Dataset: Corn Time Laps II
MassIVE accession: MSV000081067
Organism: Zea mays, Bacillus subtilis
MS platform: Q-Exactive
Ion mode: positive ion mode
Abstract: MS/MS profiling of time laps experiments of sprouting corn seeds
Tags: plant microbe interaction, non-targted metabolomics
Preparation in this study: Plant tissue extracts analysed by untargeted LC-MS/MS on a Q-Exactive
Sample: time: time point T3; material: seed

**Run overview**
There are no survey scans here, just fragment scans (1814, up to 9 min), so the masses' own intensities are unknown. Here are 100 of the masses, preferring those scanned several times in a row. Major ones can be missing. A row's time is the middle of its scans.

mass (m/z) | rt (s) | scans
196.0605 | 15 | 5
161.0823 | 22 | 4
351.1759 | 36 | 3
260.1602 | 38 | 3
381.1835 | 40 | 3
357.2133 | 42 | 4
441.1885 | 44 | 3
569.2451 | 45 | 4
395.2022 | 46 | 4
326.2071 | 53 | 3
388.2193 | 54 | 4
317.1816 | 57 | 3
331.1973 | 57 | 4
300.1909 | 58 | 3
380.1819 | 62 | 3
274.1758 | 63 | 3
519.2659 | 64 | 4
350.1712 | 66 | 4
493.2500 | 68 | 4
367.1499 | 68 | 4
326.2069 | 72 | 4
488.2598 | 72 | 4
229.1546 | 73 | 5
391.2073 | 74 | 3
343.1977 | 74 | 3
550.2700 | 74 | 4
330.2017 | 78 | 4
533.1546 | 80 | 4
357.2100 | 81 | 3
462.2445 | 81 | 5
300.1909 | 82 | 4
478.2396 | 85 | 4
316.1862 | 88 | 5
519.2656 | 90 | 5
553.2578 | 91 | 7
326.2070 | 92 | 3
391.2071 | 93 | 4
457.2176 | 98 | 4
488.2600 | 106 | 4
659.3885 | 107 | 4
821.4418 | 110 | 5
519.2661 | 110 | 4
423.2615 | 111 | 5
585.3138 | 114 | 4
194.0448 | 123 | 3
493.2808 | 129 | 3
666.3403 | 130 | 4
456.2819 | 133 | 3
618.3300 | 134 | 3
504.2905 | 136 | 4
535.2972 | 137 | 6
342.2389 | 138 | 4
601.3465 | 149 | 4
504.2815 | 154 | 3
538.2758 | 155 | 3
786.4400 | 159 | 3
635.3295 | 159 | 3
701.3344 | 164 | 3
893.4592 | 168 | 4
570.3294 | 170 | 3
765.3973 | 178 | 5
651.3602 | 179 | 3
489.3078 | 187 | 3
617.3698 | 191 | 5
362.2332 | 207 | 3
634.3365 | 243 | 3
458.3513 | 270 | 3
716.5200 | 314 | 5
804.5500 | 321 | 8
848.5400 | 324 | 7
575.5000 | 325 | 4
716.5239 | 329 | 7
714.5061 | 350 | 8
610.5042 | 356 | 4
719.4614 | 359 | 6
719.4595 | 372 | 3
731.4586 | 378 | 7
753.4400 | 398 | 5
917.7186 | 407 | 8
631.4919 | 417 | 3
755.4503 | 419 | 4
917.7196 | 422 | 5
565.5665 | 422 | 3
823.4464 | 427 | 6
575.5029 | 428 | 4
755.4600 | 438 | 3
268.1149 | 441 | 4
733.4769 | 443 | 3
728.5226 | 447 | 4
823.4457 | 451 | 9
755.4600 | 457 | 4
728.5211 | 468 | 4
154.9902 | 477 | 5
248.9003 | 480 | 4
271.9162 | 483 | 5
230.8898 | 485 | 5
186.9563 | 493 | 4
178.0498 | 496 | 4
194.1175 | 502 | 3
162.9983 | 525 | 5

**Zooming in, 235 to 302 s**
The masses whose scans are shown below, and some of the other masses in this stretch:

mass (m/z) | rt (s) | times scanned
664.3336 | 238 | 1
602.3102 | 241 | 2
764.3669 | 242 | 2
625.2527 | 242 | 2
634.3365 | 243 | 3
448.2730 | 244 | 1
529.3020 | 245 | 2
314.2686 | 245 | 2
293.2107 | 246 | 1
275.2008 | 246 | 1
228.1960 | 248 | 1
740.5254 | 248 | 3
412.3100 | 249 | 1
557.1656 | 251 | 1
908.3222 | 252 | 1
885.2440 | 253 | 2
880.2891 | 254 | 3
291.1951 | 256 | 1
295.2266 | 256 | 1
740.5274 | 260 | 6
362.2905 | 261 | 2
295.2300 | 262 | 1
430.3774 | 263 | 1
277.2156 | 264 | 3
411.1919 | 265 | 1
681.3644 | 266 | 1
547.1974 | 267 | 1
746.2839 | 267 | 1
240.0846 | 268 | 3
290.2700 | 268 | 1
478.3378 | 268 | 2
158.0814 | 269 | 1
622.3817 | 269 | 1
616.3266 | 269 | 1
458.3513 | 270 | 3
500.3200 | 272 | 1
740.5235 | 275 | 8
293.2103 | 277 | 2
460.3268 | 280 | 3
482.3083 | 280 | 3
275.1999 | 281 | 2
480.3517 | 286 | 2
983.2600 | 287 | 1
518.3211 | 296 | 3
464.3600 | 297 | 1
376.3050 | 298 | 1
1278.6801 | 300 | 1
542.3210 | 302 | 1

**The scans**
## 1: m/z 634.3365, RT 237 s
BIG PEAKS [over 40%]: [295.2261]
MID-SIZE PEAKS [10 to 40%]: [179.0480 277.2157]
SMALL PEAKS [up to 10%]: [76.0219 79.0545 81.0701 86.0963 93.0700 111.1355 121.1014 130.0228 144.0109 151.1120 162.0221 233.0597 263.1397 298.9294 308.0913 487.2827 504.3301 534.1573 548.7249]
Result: Ion C29H52N3O10S+, likely [M+H]+ of C29H51N3O10S; structure open. Confidence 0.95. Class: Carboxylic acids and derivatives.
Chance of each structure for C29H51N3O10S [M+H]+:
0.12 CCCCCC(O)C(CC(=O)CCCCCCCCC(=O)OC)SCC(NC(=O)CCC(N)C(=O)O)C(=O)NCC(=O)O (in silico)
0.04 CCCCCC(=O)CC(SCC(NC(=O)CCC(N)C(=O)O)C(=O)NCC(=O)O)C(O)CCCCCCCCC(=O)OC (in silico)
0.84 none of these
Peak formulas, by exact mass:
295.2261: C18H31O3+
277.2157: C18H29O2+
162.0221: C5H8NO3S+
86.0963: C5H12N+
76.0219: C2H6NS+

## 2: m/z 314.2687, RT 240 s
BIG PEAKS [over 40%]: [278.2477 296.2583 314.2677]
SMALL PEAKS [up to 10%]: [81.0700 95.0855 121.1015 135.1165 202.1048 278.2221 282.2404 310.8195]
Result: Composition C18H36NO3+; not identified further. Confidence 0.99.
Peak formulas, by exact mass:
314.2677: C18H36NO3+ (precursor)
296.2583: C18H34NO2+ (H2O lost)
278.2477: C18H32NO+ (2 H2O lost)
135.1165: C10H15+
121.1015: C9H13+
95.0855: C7H11+
81.0700: C6H9+

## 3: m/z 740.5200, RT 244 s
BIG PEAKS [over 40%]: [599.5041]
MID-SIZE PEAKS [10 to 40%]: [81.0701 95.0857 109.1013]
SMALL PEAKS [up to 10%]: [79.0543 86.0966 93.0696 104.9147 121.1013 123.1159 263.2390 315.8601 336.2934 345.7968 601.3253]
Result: [M+H]+ of PE 36:4, C41H74NO8P (rule-based lipid annotation).
Peak formulas, by exact mass:
599.5041: C39H67O4+
123.1159: C9H15+
121.1013: C9H13+
109.1013: C8H13+
95.0857: C7H11+
93.0696: C7H9+
81.0701: C6H9+
79.0543: C6H7+

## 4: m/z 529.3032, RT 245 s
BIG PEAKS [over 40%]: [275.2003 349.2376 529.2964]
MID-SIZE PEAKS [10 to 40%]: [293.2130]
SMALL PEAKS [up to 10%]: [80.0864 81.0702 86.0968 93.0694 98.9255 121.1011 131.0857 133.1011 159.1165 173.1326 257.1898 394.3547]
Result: Ion C27H45O10+, likely [M+H]+ of C27H44O10; structure open. Confidence 0.95. Class: Fatty Acyls.
Chance of each structure for C27H44O10 [M+H]+:
0.13 CCC=CCC1C(=O)C=CC1CCCCCCCC(=O)OCC(O)COC1OC(CO)C(O)C(O)C1O
0.87 none of these
Peak formulas, by exact mass:
529.2964: C27H45O10+ (precursor)
349.2376: C21H33O4+
275.2003: C18H27O2+
257.1898: C18H25O+
173.1326: C13H17+
133.1011: C10H13+
131.0857: C10H11+
121.1011: C9H13+

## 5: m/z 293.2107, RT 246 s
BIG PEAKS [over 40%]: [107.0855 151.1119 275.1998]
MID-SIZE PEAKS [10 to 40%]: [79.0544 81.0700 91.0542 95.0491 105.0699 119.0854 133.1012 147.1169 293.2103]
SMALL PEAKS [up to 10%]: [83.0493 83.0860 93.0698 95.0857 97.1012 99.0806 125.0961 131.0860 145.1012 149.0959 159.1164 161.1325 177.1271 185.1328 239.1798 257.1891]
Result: Composition C18H29O3+; not identified further. Confidence 1.00.
Peak formulas, by exact mass:
293.2103: C18H29O3+ (precursor)
275.1998: C18H27O2+ (H2O lost)
257.1891: C18H25O+ (2 H2O lost)
239.1798: C18H23+ (3 H2O lost)
177.1271: C12H17O+
161.1325: C12H17+
159.1164: C12H15+
151.1119: C10H15O+
149.0959: C10H13O+
147.1169: C11H15+
145.1012: C11H13+
133.1012: C10H13+
131.0860: C10H11+
125.0961: C8H13O+
119.0854: C9H11+
107.0855: C8H11+
105.0699: C8H9+
99.0806: C6H11O+
97.1012: C7H13+
95.0857: C7H11+
95.0491: C6H7O+
93.0698: C7H9+
91.0542: C7H7+
83.0860: C6H11+
83.0493: C5H7O+
81.0700: C6H9+
79.0544: C6H7+

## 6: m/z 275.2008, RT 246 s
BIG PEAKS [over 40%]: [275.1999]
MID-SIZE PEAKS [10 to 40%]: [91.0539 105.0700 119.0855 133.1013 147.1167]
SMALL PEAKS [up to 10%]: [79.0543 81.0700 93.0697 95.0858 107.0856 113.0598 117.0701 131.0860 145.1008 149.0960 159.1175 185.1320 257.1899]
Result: Composition C18H27O2+; not identified further. Confidence 1.00. Class: Fatty Acyls.
Peak formulas, by exact mass:
275.1999: C18H27O2+ (precursor)
257.1899: C18H25O+ (H2O lost)
185.1320: C14H17+ (C4H10O2 lost)
159.1175: C12H15+
149.0960: C10H13O+
147.1167: C11H15+
145.1008: C11H13+
133.1013: C10H13+
131.0860: C10H11+
119.0855: C9H11+
117.0701: C9H9+
113.0598: C6H9O2+
107.0856: C8H11+
105.0700: C8H9+
95.0858: C7H11+
93.0697: C7H9+
91.0539: C7H7+
81.0700: C6H9+
79.0543: C6H7+

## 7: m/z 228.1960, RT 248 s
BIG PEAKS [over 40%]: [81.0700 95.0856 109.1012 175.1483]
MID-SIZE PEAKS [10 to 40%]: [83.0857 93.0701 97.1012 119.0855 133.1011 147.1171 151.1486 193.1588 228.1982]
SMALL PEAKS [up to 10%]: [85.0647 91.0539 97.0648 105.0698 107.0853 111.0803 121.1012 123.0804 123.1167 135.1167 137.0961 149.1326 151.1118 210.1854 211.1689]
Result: Composition C13H26NO2+; not identified further. Confidence 1.00. Class: Fatty Acyls.
Peak formulas, by exact mass:
228.1982: C13H26NO2+ (precursor)
211.1689: C13H23O2+ (NH3 lost)
193.1588: C13H21O+ (H2O + NH3 lost)
175.1483: C13H19+ (2 H2O + NH3 lost)
151.1486: C11H19+ (C2H7NO2 lost)
149.1326: C11H17+
147.1171: C11H15+
135.1167: C10H15+
133.1011: C10H13+
123.1167: C9H15+
123.0804: C8H11O+
121.1012: C9H13+
119.0855: C9H11+
111.0803: C7H11O+
109.1012: C8H13+
107.0853: C8H11+
105.0698: C8H9+
97.1012: C7H13+
97.0648: C6H9O+
95.0856: C7H11+
93.0701: C7H9+
91.0539: C7H7+
83.0857: C6H11+
81.0700: C6H9+

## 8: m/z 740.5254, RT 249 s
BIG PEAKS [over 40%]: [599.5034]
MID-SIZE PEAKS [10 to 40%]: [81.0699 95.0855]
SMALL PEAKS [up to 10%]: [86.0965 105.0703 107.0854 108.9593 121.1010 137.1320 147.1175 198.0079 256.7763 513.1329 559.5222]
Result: Level 3: PE 36:4 | C41H74NO8P | [M+H]+.
Peak formulas, by exact mass:
599.5034: C39H67O4+
147.1175: C11H15+
137.1320: C10H17+
121.1010: C9H13+
107.0854: C8H11+
105.0703: C8H9+
95.0855: C7H11+
81.0699: C6H9+

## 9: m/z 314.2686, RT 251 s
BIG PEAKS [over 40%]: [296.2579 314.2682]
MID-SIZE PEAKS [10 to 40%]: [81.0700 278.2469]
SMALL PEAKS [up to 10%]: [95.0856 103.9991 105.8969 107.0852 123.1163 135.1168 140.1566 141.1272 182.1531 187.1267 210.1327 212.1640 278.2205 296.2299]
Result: Composition C18H36NO3+; not identified further. Confidence 0.99.
Peak formulas, by exact mass:
314.2682: C18H36NO3+ (precursor)
296.2579: C18H34NO2+ (H2O lost)
278.2469: C18H32NO+ (2 H2O lost)
182.1531: C11H20NO+
141.1272: C9H17O+
135.1168: C10H15+
123.1163: C9H15+
107.0852: C8H11+
95.0856: C7H11+
81.0700: C6H9+

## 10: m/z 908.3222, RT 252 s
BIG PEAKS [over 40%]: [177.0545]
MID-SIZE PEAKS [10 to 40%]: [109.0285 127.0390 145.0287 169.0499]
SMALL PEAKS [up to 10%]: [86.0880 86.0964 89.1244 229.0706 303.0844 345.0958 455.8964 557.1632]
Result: Ion C42H54NO21+, likely [M+NH4]+ of C42H50O21; structure open. Confidence 0.91. Class: Carboxylic acids and derivatives.
Peak formulas, by exact mass:
229.0706: C10H13O6+
177.0545: C10H9O3+
169.0499: C8H9O4+
145.0287: C9H5O2+
127.0390: C6H7O3+
109.0285: C6H5O2+

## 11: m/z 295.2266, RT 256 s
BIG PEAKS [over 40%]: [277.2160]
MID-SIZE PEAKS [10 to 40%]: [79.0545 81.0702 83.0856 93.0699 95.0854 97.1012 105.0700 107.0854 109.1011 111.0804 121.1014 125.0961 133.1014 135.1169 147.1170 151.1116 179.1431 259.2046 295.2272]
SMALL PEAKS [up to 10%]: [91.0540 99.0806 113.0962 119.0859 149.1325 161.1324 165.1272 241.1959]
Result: Composition C18H31O3+; not identified further. Confidence 1.00.
Peak formulas, by exact mass:
295.2272: C18H31O3+ (precursor)
277.2160: C18H29O2+ (H2O lost)
259.2046: C18H27O+ (2 H2O lost)
241.1959: C18H25+ (3 H2O lost)
179.1431: C12H19O+
165.1272: C11H17O+
161.1324: C12H17+
151.1116: C10H15O+
149.1325: C11H17+
147.1170: C11H15+
135.1169: C10H15+
133.1014: C10H13+
125.0961: C8H13O+
121.1014: C9H13+
119.0859: C9H11+
113.0962: C7H13O+
111.0804: C7H11O+
109.1011: C8H13+
107.0854: C8H11+
105.0700: C8H9+
99.0806: C6H11O+
97.1012: C7H13+
95.0854: C7H11+
93.0699: C7H9+
91.0540: C7H7+
83.0856: C6H11+
81.0702: C6H9+
79.0545: C6H7+

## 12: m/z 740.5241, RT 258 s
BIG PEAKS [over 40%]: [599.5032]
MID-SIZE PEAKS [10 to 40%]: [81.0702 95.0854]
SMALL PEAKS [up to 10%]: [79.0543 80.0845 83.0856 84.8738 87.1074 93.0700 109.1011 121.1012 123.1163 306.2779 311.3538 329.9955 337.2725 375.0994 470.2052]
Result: PE 36:4, C41H74NO8P, [M+H]+; phosphatidylethanolamine by its class-specific fragments.
Peak formulas, by exact mass:
599.5032: C39H67O4+
306.2779: C20H36NO+
123.1163: C9H15+
121.1012: C9H13+
109.1011: C8H13+
95.0854: C7H11+
93.0700: C7H9+
83.0856: C6H11+
81.0702: C6H9+

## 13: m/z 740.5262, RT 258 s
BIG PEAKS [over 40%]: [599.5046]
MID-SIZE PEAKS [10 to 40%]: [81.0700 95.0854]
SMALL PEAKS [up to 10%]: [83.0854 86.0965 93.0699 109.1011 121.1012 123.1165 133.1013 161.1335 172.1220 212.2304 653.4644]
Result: Composition C41H75NO8P+; not identified further. Confidence 1.00. Class: Glycerophospholipids.
Peak formulas, by exact mass:
599.5046: C39H67O4+
133.1013: C10H13+
123.1165: C9H15+
121.1012: C9H13+
109.1011: C8H13+
95.0854: C7H11+
93.0699: C7H9+
86.0965: C5H12N+
83.0854: C6H11+
81.0700: C6H9+

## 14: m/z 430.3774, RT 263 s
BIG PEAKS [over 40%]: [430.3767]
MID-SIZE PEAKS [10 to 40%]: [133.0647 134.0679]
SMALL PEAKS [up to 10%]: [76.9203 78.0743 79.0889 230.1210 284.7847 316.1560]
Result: Ion C25H49N3NaO+, likely [M+Na]+ of C25H49N3O; structure open. This ion alone may not settle the call. Confidence 0.77.
Peak formulas, by exact mass:
430.3767: C25H49N3NaO+ (precursor)
133.0647: C9H9O+

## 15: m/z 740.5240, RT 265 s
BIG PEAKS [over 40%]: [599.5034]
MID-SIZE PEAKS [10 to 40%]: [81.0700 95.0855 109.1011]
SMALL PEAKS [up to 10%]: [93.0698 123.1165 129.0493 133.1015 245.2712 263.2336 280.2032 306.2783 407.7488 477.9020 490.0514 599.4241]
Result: Lipid: PE 36:4 (C41H74NO8P, [M+H]+).
Peak formulas, by exact mass:
599.5034: C39H67O4+
306.2783: C20H36NO+
123.1165: C9H15+
109.1011: C8H13+
95.0855: C7H11+
93.0698: C7H9+
81.0700: C6H9+

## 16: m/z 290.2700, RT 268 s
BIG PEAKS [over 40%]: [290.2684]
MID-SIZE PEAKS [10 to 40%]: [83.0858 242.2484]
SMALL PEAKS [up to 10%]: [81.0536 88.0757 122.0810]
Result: Tentative composition C16H36NO3+. Confidence 0.90. Class: Organonitrogen compounds. This scan alone may not settle the call.
Chance of each structure for C16H36NO3 [M]+:
0.40 dodecyl-hydroxy-bis(2-hydroxyethyl)azanium, CCCCCCCCCCCC[N+](O)(CCO)CCO
0.60 none of these
Peak formulas, by exact mass:
290.2684: C16H36NO3+ (precursor)
242.2484: C15H32NO+ (CH4O2 lost)
122.0810: C4H12NO3+
88.0757: C4H10NO+
83.0858: C6H11+

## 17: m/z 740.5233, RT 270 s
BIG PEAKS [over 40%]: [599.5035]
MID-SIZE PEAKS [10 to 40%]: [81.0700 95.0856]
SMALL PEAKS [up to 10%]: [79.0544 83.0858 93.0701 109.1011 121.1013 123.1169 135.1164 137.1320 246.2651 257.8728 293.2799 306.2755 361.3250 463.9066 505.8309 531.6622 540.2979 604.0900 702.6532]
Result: PE 36:4, C41H74NO8P, [M+H]+; phosphatidylethanolamine by its class-specific fragments. Only the total of carbons and double bonds is known.
Peak formulas, by exact mass:
599.5035: C39H67O4+
135.1164: C10H15+
123.1169: C9H15+
121.1013: C9H13+
109.1011: C8H13+
95.0856: C7H11+
93.0701: C7H9+
81.0700: C6H9+
79.0544: C6H7+

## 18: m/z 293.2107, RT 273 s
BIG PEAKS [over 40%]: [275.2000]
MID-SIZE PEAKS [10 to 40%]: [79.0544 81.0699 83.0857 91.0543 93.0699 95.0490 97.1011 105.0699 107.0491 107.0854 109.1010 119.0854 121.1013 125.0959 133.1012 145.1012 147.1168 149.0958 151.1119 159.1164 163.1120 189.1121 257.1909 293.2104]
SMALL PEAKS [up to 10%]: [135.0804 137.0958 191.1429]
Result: Composition C18H29O3+; not identified further. Confidence 1.00.
Peak formulas, by exact mass:
293.2104: C18H29O3+ (precursor)
275.2000: C18H27O2+ (H2O lost)
257.1909: C18H25O+ (2 H2O lost)
191.1429: C13H19O+
163.1120: C11H15O+
159.1164: C12H15+
151.1119: C10H15O+
149.0958: C10H13O+
147.1168: C11H15+
145.1012: C11H13+
137.0958: C9H13O+
135.0804: C9H11O+
133.1012: C10H13+
125.0959: C8H13O+
121.1013: C9H13+
119.0854: C9H11+
109.1010: C8H13+
107.0854: C8H11+
107.0491: C7H7O+
105.0699: C8H9+
97.1011: C7H13+
95.0490: C6H7O+
93.0699: C7H9+
91.0543: C7H7+
83.0857: C6H11+
81.0699: C6H9+
79.0544: C6H7+

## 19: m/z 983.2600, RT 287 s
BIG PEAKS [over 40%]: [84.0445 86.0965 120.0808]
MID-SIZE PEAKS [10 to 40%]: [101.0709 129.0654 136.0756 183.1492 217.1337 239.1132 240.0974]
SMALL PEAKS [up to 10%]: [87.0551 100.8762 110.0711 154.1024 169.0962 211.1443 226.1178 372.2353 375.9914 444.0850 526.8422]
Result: Fragments with one fitting formula: 129.0654 C5H9N2O2+, 120.0808 C8H10N+, 101.0709 C4H9N2O+, 87.0551 C3H7N2O+, 86.0965 C5H12N+, 84.0445 C4H6NO+. Often a marker: 120.0808 (phenylalanine immonium), 86.0965 (leucine or isoleucine immonium), 84.0445 (glutamate or glutamine fragment); isomers are possible.

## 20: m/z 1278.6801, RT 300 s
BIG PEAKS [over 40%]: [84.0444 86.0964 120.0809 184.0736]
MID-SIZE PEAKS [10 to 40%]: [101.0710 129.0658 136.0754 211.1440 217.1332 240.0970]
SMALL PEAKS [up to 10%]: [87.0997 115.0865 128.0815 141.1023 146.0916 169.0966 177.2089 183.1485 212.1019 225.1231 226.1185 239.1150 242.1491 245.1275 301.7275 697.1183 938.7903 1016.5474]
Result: Fragments with one fitting formula: 146.0916 C5H12N3O2+, 129.0658 C5H9N2O2+, 128.0815 C5H10N3O+, 120.0809 C8H10N+, 115.0865 C5H11N2O+, 101.0710 C4H9N2O+, 86.0964 C5H12N+, 84.0444 C4H6NO+. Often a marker: 120.0809 (phenylalanine immonium), 84.0444 (glutamate or glutamine fragment); isomers are possible.

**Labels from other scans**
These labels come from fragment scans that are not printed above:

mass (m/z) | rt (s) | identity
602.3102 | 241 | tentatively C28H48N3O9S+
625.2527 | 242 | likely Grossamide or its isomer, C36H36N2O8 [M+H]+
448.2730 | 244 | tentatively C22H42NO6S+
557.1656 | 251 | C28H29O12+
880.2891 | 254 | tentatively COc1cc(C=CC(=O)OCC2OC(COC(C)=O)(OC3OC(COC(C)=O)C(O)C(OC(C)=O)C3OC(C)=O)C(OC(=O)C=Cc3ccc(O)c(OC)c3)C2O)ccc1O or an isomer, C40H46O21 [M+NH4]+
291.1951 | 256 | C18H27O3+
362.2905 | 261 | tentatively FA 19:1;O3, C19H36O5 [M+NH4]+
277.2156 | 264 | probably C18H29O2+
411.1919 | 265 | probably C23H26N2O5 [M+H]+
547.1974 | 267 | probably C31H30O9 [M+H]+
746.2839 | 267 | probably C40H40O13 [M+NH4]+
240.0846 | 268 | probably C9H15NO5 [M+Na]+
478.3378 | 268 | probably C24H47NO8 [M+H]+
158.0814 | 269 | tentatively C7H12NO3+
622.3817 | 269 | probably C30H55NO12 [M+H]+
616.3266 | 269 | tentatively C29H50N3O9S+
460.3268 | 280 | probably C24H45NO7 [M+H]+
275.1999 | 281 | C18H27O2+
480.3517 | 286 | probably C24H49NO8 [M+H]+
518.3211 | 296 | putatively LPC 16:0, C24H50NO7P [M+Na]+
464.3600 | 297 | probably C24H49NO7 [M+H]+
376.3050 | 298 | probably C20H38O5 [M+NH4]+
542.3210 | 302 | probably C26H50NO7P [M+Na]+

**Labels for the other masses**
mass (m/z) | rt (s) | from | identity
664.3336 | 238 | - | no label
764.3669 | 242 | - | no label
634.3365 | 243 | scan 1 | probably C29H51N3O10S [M+H]+
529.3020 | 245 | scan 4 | probably C27H44O10 [M+H]+
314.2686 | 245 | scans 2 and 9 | C18H36NO3+
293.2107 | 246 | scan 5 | C18H29O3+
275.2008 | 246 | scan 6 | C18H27O2+
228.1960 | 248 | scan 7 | C13H26NO2+
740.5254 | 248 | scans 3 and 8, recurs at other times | PE 36:4, C41H74NO8P [M+H]+ (perhaps background, or a peak's tail)
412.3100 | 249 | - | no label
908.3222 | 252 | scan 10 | probably C42H50O21 [M+NH4]+
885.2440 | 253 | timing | probably [M+Na]+ of the molecule that gives 880.2891 (C40H46O21)
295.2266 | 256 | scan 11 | C18H31O3+
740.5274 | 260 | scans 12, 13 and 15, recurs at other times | PE 36:4, C41H74NO8P [M+H]+ (perhaps background, or a peak's tail)
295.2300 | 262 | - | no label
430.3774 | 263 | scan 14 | probably C25H49N3O [M+Na]+
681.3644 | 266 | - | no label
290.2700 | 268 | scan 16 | tentatively C16H36NO3+
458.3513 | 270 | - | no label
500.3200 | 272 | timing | probably [M+Na]+ of the molecule that gives 478.3378 (C24H47NO8)
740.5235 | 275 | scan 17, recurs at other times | PE 36:4, C41H74NO8P [M+H]+ (perhaps background, or a peak's tail)
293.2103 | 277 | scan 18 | C18H29O3+
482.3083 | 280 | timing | probably [M+Na]+ of the molecule that gives 460.3268 (C24H45NO7)
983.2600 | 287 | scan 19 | no label
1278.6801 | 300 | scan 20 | no label

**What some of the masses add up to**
- At 254 s, 2 masses probably come from one molecule, tentatively COc1cc(C=CC(=O)OCC2OC(COC(C)=O)(OC3OC(COC(C)=O)C(O)C(OC(C)=O)C3OC(C)=O)C(OC(=O)C=Cc3ccc(O)c(OC)c3)C2O)ccc1O or an isomer (C40H46O21): 880.2891 [M+NH4]+ and 885.2440 [M+Na]+.
- At 268 s, 2 masses probably come from one molecule, C24H47NO8: 478.3378 [M+H]+ and 500.3200 [M+Na]+.
- At 280 s, 2 masses probably come from one molecule, C24H45NO7: 460.3268 [M+H]+ and 482.3083 [M+Na]+.